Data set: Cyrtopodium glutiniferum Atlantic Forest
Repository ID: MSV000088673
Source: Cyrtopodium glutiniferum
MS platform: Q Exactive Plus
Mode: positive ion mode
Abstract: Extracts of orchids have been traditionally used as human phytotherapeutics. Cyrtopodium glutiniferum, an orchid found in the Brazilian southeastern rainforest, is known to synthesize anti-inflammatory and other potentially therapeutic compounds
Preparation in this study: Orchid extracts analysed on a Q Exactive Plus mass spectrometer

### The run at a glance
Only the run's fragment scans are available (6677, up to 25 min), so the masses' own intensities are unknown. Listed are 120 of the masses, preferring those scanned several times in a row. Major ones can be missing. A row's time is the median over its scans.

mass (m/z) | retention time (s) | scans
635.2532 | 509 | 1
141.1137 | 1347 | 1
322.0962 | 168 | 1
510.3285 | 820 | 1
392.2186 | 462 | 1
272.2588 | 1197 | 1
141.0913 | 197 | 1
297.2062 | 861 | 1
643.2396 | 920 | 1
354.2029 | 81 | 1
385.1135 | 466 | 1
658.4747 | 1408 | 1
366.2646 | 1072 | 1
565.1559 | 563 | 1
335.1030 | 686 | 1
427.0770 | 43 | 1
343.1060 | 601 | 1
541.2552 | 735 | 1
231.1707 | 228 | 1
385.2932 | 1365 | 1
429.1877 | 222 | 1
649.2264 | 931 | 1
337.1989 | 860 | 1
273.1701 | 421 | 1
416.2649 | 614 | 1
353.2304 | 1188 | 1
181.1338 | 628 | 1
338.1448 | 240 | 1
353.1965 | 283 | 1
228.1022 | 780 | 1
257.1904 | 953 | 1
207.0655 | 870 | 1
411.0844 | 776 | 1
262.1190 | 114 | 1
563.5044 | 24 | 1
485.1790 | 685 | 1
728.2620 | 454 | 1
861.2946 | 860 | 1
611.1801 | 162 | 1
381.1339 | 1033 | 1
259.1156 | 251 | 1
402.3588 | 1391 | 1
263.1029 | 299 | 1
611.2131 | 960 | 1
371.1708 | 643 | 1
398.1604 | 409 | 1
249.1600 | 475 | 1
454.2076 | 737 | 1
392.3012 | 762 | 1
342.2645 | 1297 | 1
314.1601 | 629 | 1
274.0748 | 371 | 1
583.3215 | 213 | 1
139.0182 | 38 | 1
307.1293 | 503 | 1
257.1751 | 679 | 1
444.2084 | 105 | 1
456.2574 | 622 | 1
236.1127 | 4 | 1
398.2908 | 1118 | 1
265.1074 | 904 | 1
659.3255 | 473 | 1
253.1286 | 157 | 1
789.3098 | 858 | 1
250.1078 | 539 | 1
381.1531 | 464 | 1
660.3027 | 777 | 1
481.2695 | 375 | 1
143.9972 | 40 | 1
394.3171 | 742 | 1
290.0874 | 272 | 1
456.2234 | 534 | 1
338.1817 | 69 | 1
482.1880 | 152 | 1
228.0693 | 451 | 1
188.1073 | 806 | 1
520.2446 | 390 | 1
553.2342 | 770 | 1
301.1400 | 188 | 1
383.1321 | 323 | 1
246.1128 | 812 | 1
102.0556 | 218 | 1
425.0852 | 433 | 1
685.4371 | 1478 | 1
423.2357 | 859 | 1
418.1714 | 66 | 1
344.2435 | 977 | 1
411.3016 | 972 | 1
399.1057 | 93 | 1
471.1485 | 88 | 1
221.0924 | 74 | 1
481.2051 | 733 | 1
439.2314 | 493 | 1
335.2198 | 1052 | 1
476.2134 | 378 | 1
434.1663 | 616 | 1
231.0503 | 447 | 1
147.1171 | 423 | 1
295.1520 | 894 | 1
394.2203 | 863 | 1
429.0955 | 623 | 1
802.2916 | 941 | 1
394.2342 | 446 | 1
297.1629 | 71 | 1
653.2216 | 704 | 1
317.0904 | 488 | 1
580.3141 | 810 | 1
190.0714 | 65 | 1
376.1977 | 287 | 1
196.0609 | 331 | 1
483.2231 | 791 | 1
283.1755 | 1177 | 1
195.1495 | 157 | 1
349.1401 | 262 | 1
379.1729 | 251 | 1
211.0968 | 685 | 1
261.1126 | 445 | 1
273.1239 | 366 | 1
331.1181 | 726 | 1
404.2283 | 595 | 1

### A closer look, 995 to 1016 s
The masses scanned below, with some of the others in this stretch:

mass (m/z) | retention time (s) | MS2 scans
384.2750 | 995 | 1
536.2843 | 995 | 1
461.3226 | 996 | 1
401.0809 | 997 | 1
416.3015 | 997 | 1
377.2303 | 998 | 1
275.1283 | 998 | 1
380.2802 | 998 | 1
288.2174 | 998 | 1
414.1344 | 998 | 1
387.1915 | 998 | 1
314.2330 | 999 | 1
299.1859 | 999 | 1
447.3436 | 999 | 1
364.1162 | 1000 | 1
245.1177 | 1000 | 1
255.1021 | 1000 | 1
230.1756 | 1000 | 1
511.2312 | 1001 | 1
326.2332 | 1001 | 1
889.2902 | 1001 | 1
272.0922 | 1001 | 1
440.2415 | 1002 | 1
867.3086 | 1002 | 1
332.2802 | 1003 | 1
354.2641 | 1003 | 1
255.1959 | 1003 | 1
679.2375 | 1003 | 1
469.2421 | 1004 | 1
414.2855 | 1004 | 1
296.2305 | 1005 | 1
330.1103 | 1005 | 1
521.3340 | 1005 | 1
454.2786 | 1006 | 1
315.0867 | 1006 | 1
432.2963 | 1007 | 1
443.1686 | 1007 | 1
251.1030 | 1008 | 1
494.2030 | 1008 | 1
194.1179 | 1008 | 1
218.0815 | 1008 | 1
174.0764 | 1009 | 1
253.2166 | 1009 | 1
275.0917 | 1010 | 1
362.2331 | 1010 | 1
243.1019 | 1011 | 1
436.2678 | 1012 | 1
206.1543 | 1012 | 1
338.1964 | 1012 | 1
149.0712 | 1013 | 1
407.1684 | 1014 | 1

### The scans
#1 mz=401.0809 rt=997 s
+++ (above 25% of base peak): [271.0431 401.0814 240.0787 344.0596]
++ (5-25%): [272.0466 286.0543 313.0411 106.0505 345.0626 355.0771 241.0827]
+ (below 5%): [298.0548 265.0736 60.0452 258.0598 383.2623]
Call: Ion C19H17N2O6S+; neutral C19H16N2O6S, RDBE 13; structure open.
Peaks: 106.0505 = C3H8NO3+; 240.0787 = C15H12O3+•; 271.0431 = C15H11O3S+; 286.0543 = C15H12NO3S+; 298.0548 = C16H12NO3S+; 344.0596 = C17H14NO5S+ (loss of C2H3NO); 355.0771 = C18H15N2O4S+ (loss of CH2O2); 401.0814 = C19H17N2O6S+ precursor

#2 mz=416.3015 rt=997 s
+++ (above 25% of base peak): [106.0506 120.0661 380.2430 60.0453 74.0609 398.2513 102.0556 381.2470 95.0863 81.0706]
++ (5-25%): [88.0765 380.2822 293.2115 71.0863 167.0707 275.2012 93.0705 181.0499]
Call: C22H42NO6+; most likely C22H41NO6 as [M+H]+. No structure assigned. (p = 0.92).
Peaks: 60.0453 = C2H6NO+; 71.0863 = C5H11+; 74.0609 = C3H8NO+; 81.0706 = C6H9+; 88.0765 = C4H10NO+; 93.0705 = C7H9+; 95.0863 = C7H11+; 102.0556 = C4H8NO2+; 106.0506 = C3H8NO3+; 120.0661 = C4H10NO3+; 167.0707 = C9H11O3+; 181.0499 = C9H9O4+; 380.2822 = C22H38NO4+ (loss of 2 H2O)

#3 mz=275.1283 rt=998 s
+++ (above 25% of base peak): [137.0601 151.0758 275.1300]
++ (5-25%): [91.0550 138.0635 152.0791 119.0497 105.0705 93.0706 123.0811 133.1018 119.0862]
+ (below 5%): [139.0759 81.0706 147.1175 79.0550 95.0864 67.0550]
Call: C16H18O4, [M+H]+: c1(O)ccc(CCc2cc(O)cc(OC)c2)cc1OC or an isomer (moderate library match). Compound class: Phenylpropanoids and polyketides / Stilbenes.
Peaks: 79.0550 = C6H7+; 91.0550 = C7H7+; 93.0706 = C7H9+; 95.0864 = C7H11+; 119.0497 = C8H7O+; 123.0811 = C8H11O+; 137.0601 = C8H9O2+; 139.0759 = C8H11O2+; 151.0758 = C9H11O2+; 275.1300 = C16H19O4+ precursor

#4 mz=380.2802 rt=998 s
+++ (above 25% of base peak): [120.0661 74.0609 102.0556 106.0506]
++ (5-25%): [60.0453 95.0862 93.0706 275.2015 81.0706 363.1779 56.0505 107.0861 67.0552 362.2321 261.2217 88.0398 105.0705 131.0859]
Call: Appears at about the same time as scan 2, and together they fit one molecule, C22H41NO6, as [M+H]+ there and [M+H-2H2O]+ here. So this ion is probably C22H38NO4+.
Peaks: 56.0505 = C3H6N+; 60.0453 = C2H6NO+; 67.0552 = C5H7+; 74.0609 = C3H8NO+; 81.0706 = C6H9+; 88.0398 = C3H6NO2+; 93.0706 = C7H9+; 95.0862 = C7H11+; 102.0556 = C4H8NO2+; 105.0705 = C8H9+; 106.0506 = C3H8NO3+; 107.0861 = C8H11+; 120.0661 = C4H10NO3+; 131.0859 = C10H11+; 275.2015 = C18H27O2+

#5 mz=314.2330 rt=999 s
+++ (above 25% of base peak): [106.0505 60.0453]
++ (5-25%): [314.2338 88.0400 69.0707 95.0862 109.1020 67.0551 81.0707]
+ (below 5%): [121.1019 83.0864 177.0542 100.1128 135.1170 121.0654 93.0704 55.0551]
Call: Composition C17H32NO4+; not identified further. (p = 0.99). Likely class: Carboxylic acids and derivatives.
Peaks: 60.0453 = C2H6NO+; 67.0551 = C5H7+; 69.0707 = C5H9+; 81.0707 = C6H9+; 83.0864 = C6H11+; 88.0400 = C3H6NO2+; 95.0862 = C7H11+; 100.1128 = C6H14N+; 106.0505 = C3H8NO3+; 109.1020 = C8H13+; 121.1019 = C9H13+; 314.2338 = C17H32NO4+ precursor

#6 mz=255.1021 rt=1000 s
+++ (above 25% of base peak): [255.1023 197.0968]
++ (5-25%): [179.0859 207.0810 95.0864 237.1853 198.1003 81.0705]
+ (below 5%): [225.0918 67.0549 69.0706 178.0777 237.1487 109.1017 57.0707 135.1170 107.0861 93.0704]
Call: Composition C16H15O3+; not identified further. (p = 0.99).
Peaks: 57.0707 = C4H9+; 67.0549 = C5H7+; 69.0706 = C5H9+; 81.0705 = C6H9+; 93.0704 = C7H9+; 107.0861 = C8H11+; 179.0859 = C14H11+ (loss of C2H4O3); 197.0968 = C14H13O+ (loss of C2H2O2); 207.0810 = C15H11O+ (loss of CH4O2); 225.0918 = C15H13O2+ (loss of CH2O); 255.1023 = C16H15O3+ precursor

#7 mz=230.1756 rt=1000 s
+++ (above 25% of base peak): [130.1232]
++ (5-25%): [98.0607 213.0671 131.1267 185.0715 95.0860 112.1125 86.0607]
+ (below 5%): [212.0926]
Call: Level 3: C12H23NO3 | [M+H]+ | Icaridin or isomer | CCC(C)OC(=O)N1CCCCC1CCO.
Peaks: 95.0860 = C7H11+; 112.1125 = C7H14N+; 130.1232 = C7H16NO+

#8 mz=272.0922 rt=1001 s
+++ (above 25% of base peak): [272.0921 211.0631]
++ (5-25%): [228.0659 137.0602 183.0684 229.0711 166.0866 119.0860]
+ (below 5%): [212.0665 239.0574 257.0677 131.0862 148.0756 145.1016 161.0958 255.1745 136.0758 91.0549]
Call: C15H14NO4+; most likely C15H13NO4 as [M+H]+. No structure assigned. (p = 0.99).
Peaks: 91.0549 = C7H7+; 119.0860 = C9H11+; 131.0862 = C10H11+; 136.0758 = C8H10NO+; 137.0602 = C8H9O2+; 148.0756 = C9H10NO+; 183.0684 = C12H9NO+•; 211.0631 = C13H9NO2+•; 228.0659 = C13H10NO3+ (loss of C2H4O); 272.0921 = C15H14NO4+ precursor

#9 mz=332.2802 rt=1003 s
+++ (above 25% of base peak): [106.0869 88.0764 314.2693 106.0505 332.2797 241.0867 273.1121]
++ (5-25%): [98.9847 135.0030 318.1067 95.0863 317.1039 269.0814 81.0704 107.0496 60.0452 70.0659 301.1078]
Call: Composition C18H38NO4+; not identified further. (p = 0.94).
Peaks: 60.0452 = C2H6NO+; 70.0659 = C4H8N+; 81.0704 = C6H9+; 88.0764 = C4H10NO+; 95.0863 = C7H11+; 106.0505 = C3H8NO3+; 106.0869 = C4H12NO2+; 107.0496 = C7H7O+; 332.2797 = C18H38NO4+ precursor

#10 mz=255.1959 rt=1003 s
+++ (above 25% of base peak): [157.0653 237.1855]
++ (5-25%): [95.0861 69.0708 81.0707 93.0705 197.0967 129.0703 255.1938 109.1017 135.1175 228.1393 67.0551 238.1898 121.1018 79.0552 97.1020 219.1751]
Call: Composition C15H27O3+; not identified further. (p = 1.00).
Peaks: 67.0551 = C5H7+; 69.0708 = C5H9+; 79.0552 = C6H7+; 81.0707 = C6H9+; 93.0705 = C7H9+; 95.0861 = C7H11+; 97.1020 = C7H13+; 109.1017 = C8H13+; 121.1018 = C9H13+; 129.0703 = C10H9+; 135.1175 = C10H15+; 219.1751 = C15H23O+ (loss of 2 H2O); 237.1855 = C15H25O2+ (loss of H2O)

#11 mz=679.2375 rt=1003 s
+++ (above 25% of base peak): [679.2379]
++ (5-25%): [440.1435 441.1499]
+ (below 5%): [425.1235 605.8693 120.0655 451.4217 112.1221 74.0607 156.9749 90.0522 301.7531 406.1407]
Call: Low-mass fragments fit 74.0607 C3H8NO+.

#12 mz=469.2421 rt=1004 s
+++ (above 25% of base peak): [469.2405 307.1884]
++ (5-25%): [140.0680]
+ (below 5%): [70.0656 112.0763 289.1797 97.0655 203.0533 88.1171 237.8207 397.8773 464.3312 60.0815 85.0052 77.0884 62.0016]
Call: Neutral losses: C6H12O6 to 289.1797. Low-mass fragments fit 112.0763 C6H10NO+, 97.0655 C6H9O+, 70.0656 C4H8N+, 60.0815 C3H10N+.

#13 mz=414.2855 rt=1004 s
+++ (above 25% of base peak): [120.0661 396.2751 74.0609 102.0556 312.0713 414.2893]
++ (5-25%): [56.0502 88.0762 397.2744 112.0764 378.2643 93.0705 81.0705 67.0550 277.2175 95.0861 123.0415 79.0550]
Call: C22H40NO6+; most likely C22H39NO6 as [M+H]+. No structure assigned. (p = 0.85).
Peaks: 56.0502 = C3H6N+; 67.0550 = C5H7+; 74.0609 = C3H8NO+; 79.0550 = C6H7+; 81.0705 = C6H9+; 88.0762 = C4H10NO+; 93.0705 = C7H9+; 95.0861 = C7H11+; 102.0556 = C4H8NO2+; 112.0764 = C6H10NO+; 120.0661 = C4H10NO3+; 277.2175 = C18H29O2+; 414.2893 = C22H40NO6+ precursor

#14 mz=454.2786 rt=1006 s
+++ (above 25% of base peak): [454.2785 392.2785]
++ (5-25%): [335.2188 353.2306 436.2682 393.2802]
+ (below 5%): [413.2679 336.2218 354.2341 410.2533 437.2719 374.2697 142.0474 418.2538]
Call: C22H41NNaO7+; most likely C22H41NO7 as [M+Na]+. No structure assigned. (p = 0.98).
Peaks: 374.2697 = C21H37NNaO3+ (loss of CH4O4); 392.2785 = C21H39NNaO4+ (loss of CH2O3); 410.2533 = C20H37NNaO6+ (loss of C2H4O); 436.2682 = C22H39NNaO6+ (loss of H2O); 454.2785 = C22H41NNaO7+ precursor

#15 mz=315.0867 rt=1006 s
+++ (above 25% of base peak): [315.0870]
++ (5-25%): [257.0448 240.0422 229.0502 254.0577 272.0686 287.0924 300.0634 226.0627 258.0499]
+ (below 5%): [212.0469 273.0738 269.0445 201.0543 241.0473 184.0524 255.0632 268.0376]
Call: C17H15O6+; most likely C17H14O6 as [M+H]+. No structure assigned.

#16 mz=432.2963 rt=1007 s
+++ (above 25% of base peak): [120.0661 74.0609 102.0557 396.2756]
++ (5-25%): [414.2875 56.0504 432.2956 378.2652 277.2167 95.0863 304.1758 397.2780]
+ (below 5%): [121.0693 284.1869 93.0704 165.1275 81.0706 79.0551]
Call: Elutes with scan 14, and together they fit one molecule, C22H41NO7, as [M+Na]+ there and [M+H]+ here. That would make the ion C22H42NO7+.
Peaks: 56.0504 = C3H6N+; 74.0609 = C3H8NO+; 79.0551 = C6H7+; 81.0706 = C6H9+; 93.0704 = C7H9+; 95.0863 = C7H11+; 102.0557 = C4H8NO2+; 120.0661 = C4H10NO3+; 378.2652 = C22H36NO4+ (loss of 3 H2O); 396.2756 = C22H38NO5+ (loss of 2 H2O); 414.2875 = C22H40NO6+ (loss of H2O); 432.2956 = C22H42NO7+ precursor

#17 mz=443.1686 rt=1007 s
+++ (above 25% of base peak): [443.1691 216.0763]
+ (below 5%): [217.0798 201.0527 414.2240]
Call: [M+Na]+ of C22H28O8; a weak lead is C=CCc1cc(OC)c(OC(CO)C(O)c2cc(OC)c(O)c(OC)c2)c(OC)c1 or something close to it. (p = 0.51).
Peaks: 201.0527 = C10H10NaO3+; 216.0763 = C11H13NaO3+•; 443.1691 = C22H28NaO8+ precursor
Candidates for C22H28O8 [M+Na]+, with the chance of each: C=CCc1cc(OC)c(OC(CO)C(O)c2cc(OC)c(O)c(OC)c2)c(OC)c1 0.25; not listed 0.75

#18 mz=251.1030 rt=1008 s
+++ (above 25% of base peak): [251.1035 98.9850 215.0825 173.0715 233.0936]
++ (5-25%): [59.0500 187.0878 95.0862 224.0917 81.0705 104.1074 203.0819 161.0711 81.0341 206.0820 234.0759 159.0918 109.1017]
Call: Ion formula probably C12H15N2O4+. (p = 0.55).
Peaks: 59.0500 = C3H7O+; 81.0341 = C5H5O+; 81.0705 = C6H9+; 95.0862 = C7H11+; 109.1017 = C8H13+; 159.0918 = C10H11N2+ (loss of C2H4O4); 161.0711 = C9H9N2O+ (loss of C3H6O3); 173.0715 = C10H9N2O+ (loss of C2H6O3); 187.0878 = C11H11N2O+ (loss of CH2O2 + H2O); 203.0819 = C11H11N2O2+ (loss of CH4O2); 206.0820 = C11H12NO3+ (loss of CH3NO); 215.0825 = C12H11N2O2+ (loss of 2 H2O); 233.0936 = C12H13N2O3+ (loss of H2O); 251.1035 = C12H15N2O4+ precursor
Candidates for C12H14N2O4 [M+H]+, with the chance of each: 2-(furan-2-yl)-5-(2S,3S,4-trihydroxybutyl)pyrazine, OCC(O)C(O)Cc1cnc(-c2ccco2)cn1 0.10; 2-(furan-2-yl)-6-(2S,3S,4-trihydroxybutyl)pyrazine, OCC(O)C(O)Cc1cncc(-c2ccco2)n1 0.10; not listed 0.80

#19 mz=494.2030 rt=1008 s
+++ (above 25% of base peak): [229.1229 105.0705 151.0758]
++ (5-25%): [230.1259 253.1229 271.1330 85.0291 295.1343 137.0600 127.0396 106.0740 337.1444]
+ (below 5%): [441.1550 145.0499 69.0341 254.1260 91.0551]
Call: C24H32NO10+; most likely C24H28O10 as [M+NH4]+. No structure assigned. (p = 0.99).
Peaks: 69.0341 = C4H5O+; 85.0291 = C4H5O2+; 105.0705 = C8H9+; 127.0396 = C6H7O3+; 137.0600 = C8H9O2+; 145.0499 = C6H9O4+; 151.0758 = C9H11O2+; 229.1229 = C15H17O2+; 253.1229 = C17H17O2+; 295.1343 = C19H19O3+; 337.1444 = C21H21O4+

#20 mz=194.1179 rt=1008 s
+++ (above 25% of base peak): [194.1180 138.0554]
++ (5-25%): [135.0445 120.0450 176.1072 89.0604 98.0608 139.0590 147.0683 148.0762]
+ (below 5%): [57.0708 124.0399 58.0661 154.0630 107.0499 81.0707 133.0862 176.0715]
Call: C11H16NO2+; most likely C11H15NO2 as [M+H]+. No structure assigned. (p = 0.87).
Peaks: 57.0708 = C4H9+; 58.0661 = C3H8N+; 81.0707 = C6H9+; 98.0608 = C5H8NO+ (loss of C6H8O); 107.0499 = C7H7O+ (loss of C4H9NO); 120.0450 = C7H6NO+ (loss of C4H10O); 124.0399 = C6H6NO2+ (loss of C5H10); 135.0445 = C8H7O2+ (loss of C3H9N); 138.0554 = C7H8NO2+ (loss of C4H8); 148.0762 = C9H10NO+ (loss of C2H6O); 176.1072 = C11H14NO+ (loss of H2O); 194.1180 = C11H16NO2+ precursor

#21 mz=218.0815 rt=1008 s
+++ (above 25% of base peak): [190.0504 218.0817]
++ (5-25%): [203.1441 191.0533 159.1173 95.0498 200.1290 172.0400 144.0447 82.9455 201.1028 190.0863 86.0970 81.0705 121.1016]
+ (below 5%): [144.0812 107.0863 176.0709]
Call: C12H12NO3+; most likely C12H11NO3 as [M+H]+. No structure assigned. (p = 0.80).
Peaks: 81.0705 = C6H9+; 95.0498 = C6H7O+; 144.0447 = C9H6NO+ (loss of C3H6O2); 144.0812 = C10H10N+ (loss of C2H2O3); 172.0400 = C10H6NO2+ (loss of C2H6O); 176.0709 = C10H10NO2+ (loss of C2H2O); 190.0504 = C10H8NO3+ (loss of C2H4); 190.0863 = C11H12NO2+ (loss of CO); 218.0817 = C12H12NO3+ precursor

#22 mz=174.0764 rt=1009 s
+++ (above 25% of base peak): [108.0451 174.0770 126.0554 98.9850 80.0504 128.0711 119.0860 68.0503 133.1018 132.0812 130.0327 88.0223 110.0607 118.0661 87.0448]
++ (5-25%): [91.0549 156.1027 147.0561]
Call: Ion formula probably C7H12NO4+. (p = 0.76).
Peaks: 68.0503 = C4H6N+; 80.0504 = C5H6N+ (loss of C2H6O4); 87.0448 = C4H7O2+ (loss of C3H5NO2); 108.0451 = C6H6NO+; 110.0607 = C6H8NO+ (loss of CH2O2 + H2O); 126.0554 = C6H8NO2+ (loss of CH4O2); 128.0711 = C6H10NO2+ (loss of CH2O2); 174.0770 = C7H12NO4+ precursor

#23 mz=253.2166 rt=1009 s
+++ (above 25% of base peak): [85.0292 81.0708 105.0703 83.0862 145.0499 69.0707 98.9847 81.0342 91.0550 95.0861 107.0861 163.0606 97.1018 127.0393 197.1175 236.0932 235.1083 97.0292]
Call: Formula only (level 4): ion C16H29O2+; adduct uncertain.
Peaks: 69.0707 = C5H9+; 81.0342 = C5H5O+; 81.0708 = C6H9+; 83.0862 = C6H11+; 85.0292 = C4H5O2+; 91.0550 = C7H7+; 95.0861 = C7H11+; 97.0292 = C5H5O2+; 97.1018 = C7H13+; 105.0703 = C8H9+; 107.0861 = C8H11+

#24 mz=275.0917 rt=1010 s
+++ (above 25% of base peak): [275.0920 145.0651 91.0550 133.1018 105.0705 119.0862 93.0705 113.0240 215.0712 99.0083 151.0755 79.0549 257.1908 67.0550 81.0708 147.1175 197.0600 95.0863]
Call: Composition C15H15O5+; not identified further. (p = 0.99).
Peaks: 67.0550 = C5H7+; 79.0549 = C6H7+; 81.0708 = C6H9+; 91.0550 = C7H7+; 93.0705 = C7H9+; 95.0863 = C7H11+; 99.0083 = C4H3O3+; 105.0705 = C8H9+; 113.0240 = C5H5O3+; 119.0862 = C9H11+; 145.0651 = C10H9O+; 151.0755 = C9H11O2+; 197.0600 = C13H9O2+ (loss of C2H6O3); 215.0712 = C13H11O3+ (loss of C2H4O2); 275.0920 = C15H15O5+ precursor

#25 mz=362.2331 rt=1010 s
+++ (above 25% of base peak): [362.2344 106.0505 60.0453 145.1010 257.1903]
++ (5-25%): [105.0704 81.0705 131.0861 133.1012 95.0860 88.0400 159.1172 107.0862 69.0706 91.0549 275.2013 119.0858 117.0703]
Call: Composition C21H32NO4+; not identified further. (p = 1.00).
Peaks: 60.0453 = C2H6NO+; 69.0706 = C5H9+; 81.0705 = C6H9+; 88.0400 = C3H6NO2+; 91.0549 = C7H7+; 95.0860 = C7H11+; 105.0704 = C8H9+; 106.0505 = C3H8NO3+; 107.0862 = C8H11+; 117.0703 = C9H9+; 119.0858 = C9H11+; 131.0861 = C10H11+; 133.1012 = C10H13+; 159.1172 = C12H15+; 275.2013 = C18H27O2+ (loss of C3H5NO2); 362.2344 = C21H32NO4+ precursor

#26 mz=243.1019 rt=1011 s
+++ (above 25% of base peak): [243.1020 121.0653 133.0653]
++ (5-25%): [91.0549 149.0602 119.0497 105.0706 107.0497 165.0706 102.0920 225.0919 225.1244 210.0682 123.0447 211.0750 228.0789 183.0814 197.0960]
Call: Likely Pinostilbene, COc1cc(O)cc(C=Cc2ccc(O)cc2)c1 or a close isomer (C15H14O3, [M+H]+). (p = 0.77). Likely class: Stilbenes.
Peaks: 91.0549 = C7H7+; 105.0706 = C8H9+; 107.0497 = C7H7O+; 119.0497 = C8H7O+; 121.0653 = C8H9O+; 123.0447 = C7H7O2+; 133.0653 = C9H9O+; 149.0602 = C9H9O2+ (loss of C6H6O); 165.0706 = C13H9+ (loss of C2H6O3); 183.0814 = C13H11O+ (loss of C2H4O2); 210.0682 = C14H10O2+•; 225.0919 = C15H13O2+ (loss of H2O); 228.0789 = C14H12O3+•; 243.1020 = C15H15O3+ precursor
Candidates for C15H14O3 [M+H]+, with the chance of each: Pinostilbene, COc1cc(O)cc(C=Cc2ccc(O)cc2)c1 0.18; 3-[2-(2-hydroxyphenyl)ethenyl]-5-methoxyphenol, COc1cc(O)cc(C=Cc2ccccc2O)c1 0.11; Desoxyrhapontigenin, COc1ccc(C=Cc2cc(O)cc(O)c2)cc1 0.05; 3-[(E)-2-(3-hydroxyphenyl)ethenyl]-5-methoxyphenol, COc1cc(O)cc(C=Cc2cccc(O)c2)c1 0.03; not listed 0.63

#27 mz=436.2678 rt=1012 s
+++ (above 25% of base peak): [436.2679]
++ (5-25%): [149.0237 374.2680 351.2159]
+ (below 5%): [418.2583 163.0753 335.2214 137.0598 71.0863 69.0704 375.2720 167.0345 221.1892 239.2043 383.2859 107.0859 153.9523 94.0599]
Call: C22H39NNaO6+; most likely C22H39NO6 as [M+Na]+. No structure assigned. (p = 0.93).
Peaks: 69.0704 = C5H9+; 71.0863 = C5H11+; 107.0859 = C8H11+; 137.0598 = C8H9O2+; 149.0237 = C8H5O3+; 163.0753 = C10H11O2+; 167.0345 = C8H7O4+; 221.1892 = C13H26NaO+; 335.2214 = C18H32NaO4+; 351.2159 = C18H32NaO5+ (loss of C4H7NO); 374.2680 = C21H37NNaO3+ (loss of CH2O3); 418.2583 = C22H37NNaO5+ (loss of H2O); 436.2679 = C22H39NNaO6+ precursor

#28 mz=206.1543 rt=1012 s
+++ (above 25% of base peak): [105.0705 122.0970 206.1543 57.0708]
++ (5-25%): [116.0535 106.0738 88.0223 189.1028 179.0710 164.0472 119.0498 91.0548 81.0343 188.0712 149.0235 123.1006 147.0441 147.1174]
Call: C13H20NO+; most likely C13H19NO as [M+H]+. No structure assigned. (p = 0.99).
Peaks: 57.0708 = C4H9+; 81.0343 = C5H5O+; 91.0548 = C7H7+; 105.0705 = C8H9+; 119.0498 = C8H7O+ (loss of C5H13N); 122.0970 = C8H12N+ (loss of C5H8O); 147.1174 = C11H15+ (loss of C2H5NO); 206.1543 = C13H20NO+ precursor

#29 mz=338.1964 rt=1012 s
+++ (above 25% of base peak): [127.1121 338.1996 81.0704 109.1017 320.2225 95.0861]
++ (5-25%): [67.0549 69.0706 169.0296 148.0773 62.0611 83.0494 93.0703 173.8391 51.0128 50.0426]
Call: Ion formula probably C18H28NO5+. (p = 0.68).
Peaks: 62.0611 = C2H8NO+; 67.0549 = C5H7+; 69.0706 = C5H9+; 81.0704 = C6H9+; 83.0494 = C5H7O+; 93.0703 = C7H9+; 95.0861 = C7H11+; 109.1017 = C8H13+; 127.1121 = C8H15O+; 148.0773 = C9H10NO+; 338.1996 = C18H28NO5+ precursor

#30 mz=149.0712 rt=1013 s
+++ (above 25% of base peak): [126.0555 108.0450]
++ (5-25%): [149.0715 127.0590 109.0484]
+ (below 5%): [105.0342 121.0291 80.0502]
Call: Composition C8H9N2O+; not identified further. Much of the strong signal is not assigned to this ion.

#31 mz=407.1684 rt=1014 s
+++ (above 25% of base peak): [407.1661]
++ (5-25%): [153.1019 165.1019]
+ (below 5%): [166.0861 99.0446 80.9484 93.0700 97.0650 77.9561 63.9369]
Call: Low-mass fragments fit 99.0446 C5H7O2+, 97.0650 C6H9O+, 93.0700 C7H9+.

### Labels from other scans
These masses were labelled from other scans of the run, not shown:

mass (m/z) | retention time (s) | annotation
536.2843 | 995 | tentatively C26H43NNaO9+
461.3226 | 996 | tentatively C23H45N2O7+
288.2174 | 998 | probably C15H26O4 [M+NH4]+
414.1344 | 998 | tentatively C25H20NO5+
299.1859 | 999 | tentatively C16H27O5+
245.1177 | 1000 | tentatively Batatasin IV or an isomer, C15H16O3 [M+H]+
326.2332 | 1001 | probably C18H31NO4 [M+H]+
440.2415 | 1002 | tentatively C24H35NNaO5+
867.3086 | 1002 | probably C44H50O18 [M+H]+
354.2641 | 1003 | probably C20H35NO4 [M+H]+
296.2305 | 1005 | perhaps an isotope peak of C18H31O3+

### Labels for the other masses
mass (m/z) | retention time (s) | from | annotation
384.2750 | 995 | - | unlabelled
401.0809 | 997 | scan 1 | C19H17N2O6S+
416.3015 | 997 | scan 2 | probably C22H41NO6 [M+H]+
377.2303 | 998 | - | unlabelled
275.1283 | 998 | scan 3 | tentatively COc1cc(O)cc(CCc2ccc(O)c(OC)c2)c1 or an isomer, C16H18O4 [M+H]+
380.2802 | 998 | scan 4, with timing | probably [M+H-2H2O]+ of the molecule that gives 416.3015 (C22H41NO6)
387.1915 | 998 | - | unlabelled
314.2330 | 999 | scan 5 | C17H32NO4+
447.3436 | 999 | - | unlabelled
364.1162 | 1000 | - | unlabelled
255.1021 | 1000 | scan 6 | C16H15O3+
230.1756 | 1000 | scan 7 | tentatively Icaridin or an isomer, C12H23NO3 [M+H]+
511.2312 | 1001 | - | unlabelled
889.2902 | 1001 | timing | probably [M+Na]+ of the molecule that gives 867.3086 (C44H50O18)
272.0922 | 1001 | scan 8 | probably C15H13NO4 [M+H]+
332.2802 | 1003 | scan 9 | C18H38NO4+
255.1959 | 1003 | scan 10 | C15H27O3+
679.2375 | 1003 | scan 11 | unlabelled
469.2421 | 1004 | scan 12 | unlabelled
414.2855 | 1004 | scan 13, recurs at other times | probably C22H39NO6 [M+H]+ (perhaps background, or a peak's tail)
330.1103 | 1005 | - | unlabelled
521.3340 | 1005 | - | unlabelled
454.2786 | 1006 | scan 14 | probably C22H41NO7 [M+Na]+
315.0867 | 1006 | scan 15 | probably C17H14O6 [M+H]+
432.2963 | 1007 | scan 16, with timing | probably [M+H]+ of the molecule that gives 454.2786 (C22H41NO7)
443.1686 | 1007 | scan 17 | tentatively C=CCc1cc(OC)c(OC(CO)C(O)c2cc(OC)c(O)c(OC)c2)c(OC)c1 or an isomer, C22H28O8 [M+Na]+
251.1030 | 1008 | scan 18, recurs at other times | tentatively C12H15N2O4+ (perhaps background, or a peak's tail)
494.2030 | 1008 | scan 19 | probably C24H28O10 [M+NH4]+
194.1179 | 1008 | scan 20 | probably C11H15NO2 [M+H]+
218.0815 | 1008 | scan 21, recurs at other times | probably C12H11NO3 [M+H]+ (perhaps background, or a peak's tail)
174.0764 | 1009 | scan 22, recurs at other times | tentatively C7H12NO4+ (perhaps background, or a peak's tail)
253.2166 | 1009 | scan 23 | C16H29O2+
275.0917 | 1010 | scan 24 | C15H15O5+
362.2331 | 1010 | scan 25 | C21H32NO4+
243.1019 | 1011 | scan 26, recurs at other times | likely Pinostilbene or an isomer, C15H14O3 [M+H]+ (perhaps background, or a peak's tail)
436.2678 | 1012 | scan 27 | probably C22H39NO6 [M+Na]+
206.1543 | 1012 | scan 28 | probably C13H19NO [M+H]+
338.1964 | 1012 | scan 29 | tentatively C18H28NO5+
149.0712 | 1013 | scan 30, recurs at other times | probably C8H9N2O+ (the spectrum may be mixed) (perhaps background, or a peak's tail)
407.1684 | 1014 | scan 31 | unlabelled

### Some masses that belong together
- At 997 s, 2 masses probably come from one molecule, C22H41NO6: 416.3015 [M+H]+ and 380.2802 [M+H-2H2O]+.
- At 1002 s, 2 masses probably come from one molecule, C44H50O18: 867.3086 [M+H]+ and 889.2902 [M+Na]+.
- At 1006 s, 2 masses probably come from one molecule, C22H41NO7: 454.2786 [M+Na]+ and 432.2963 [M+H]+.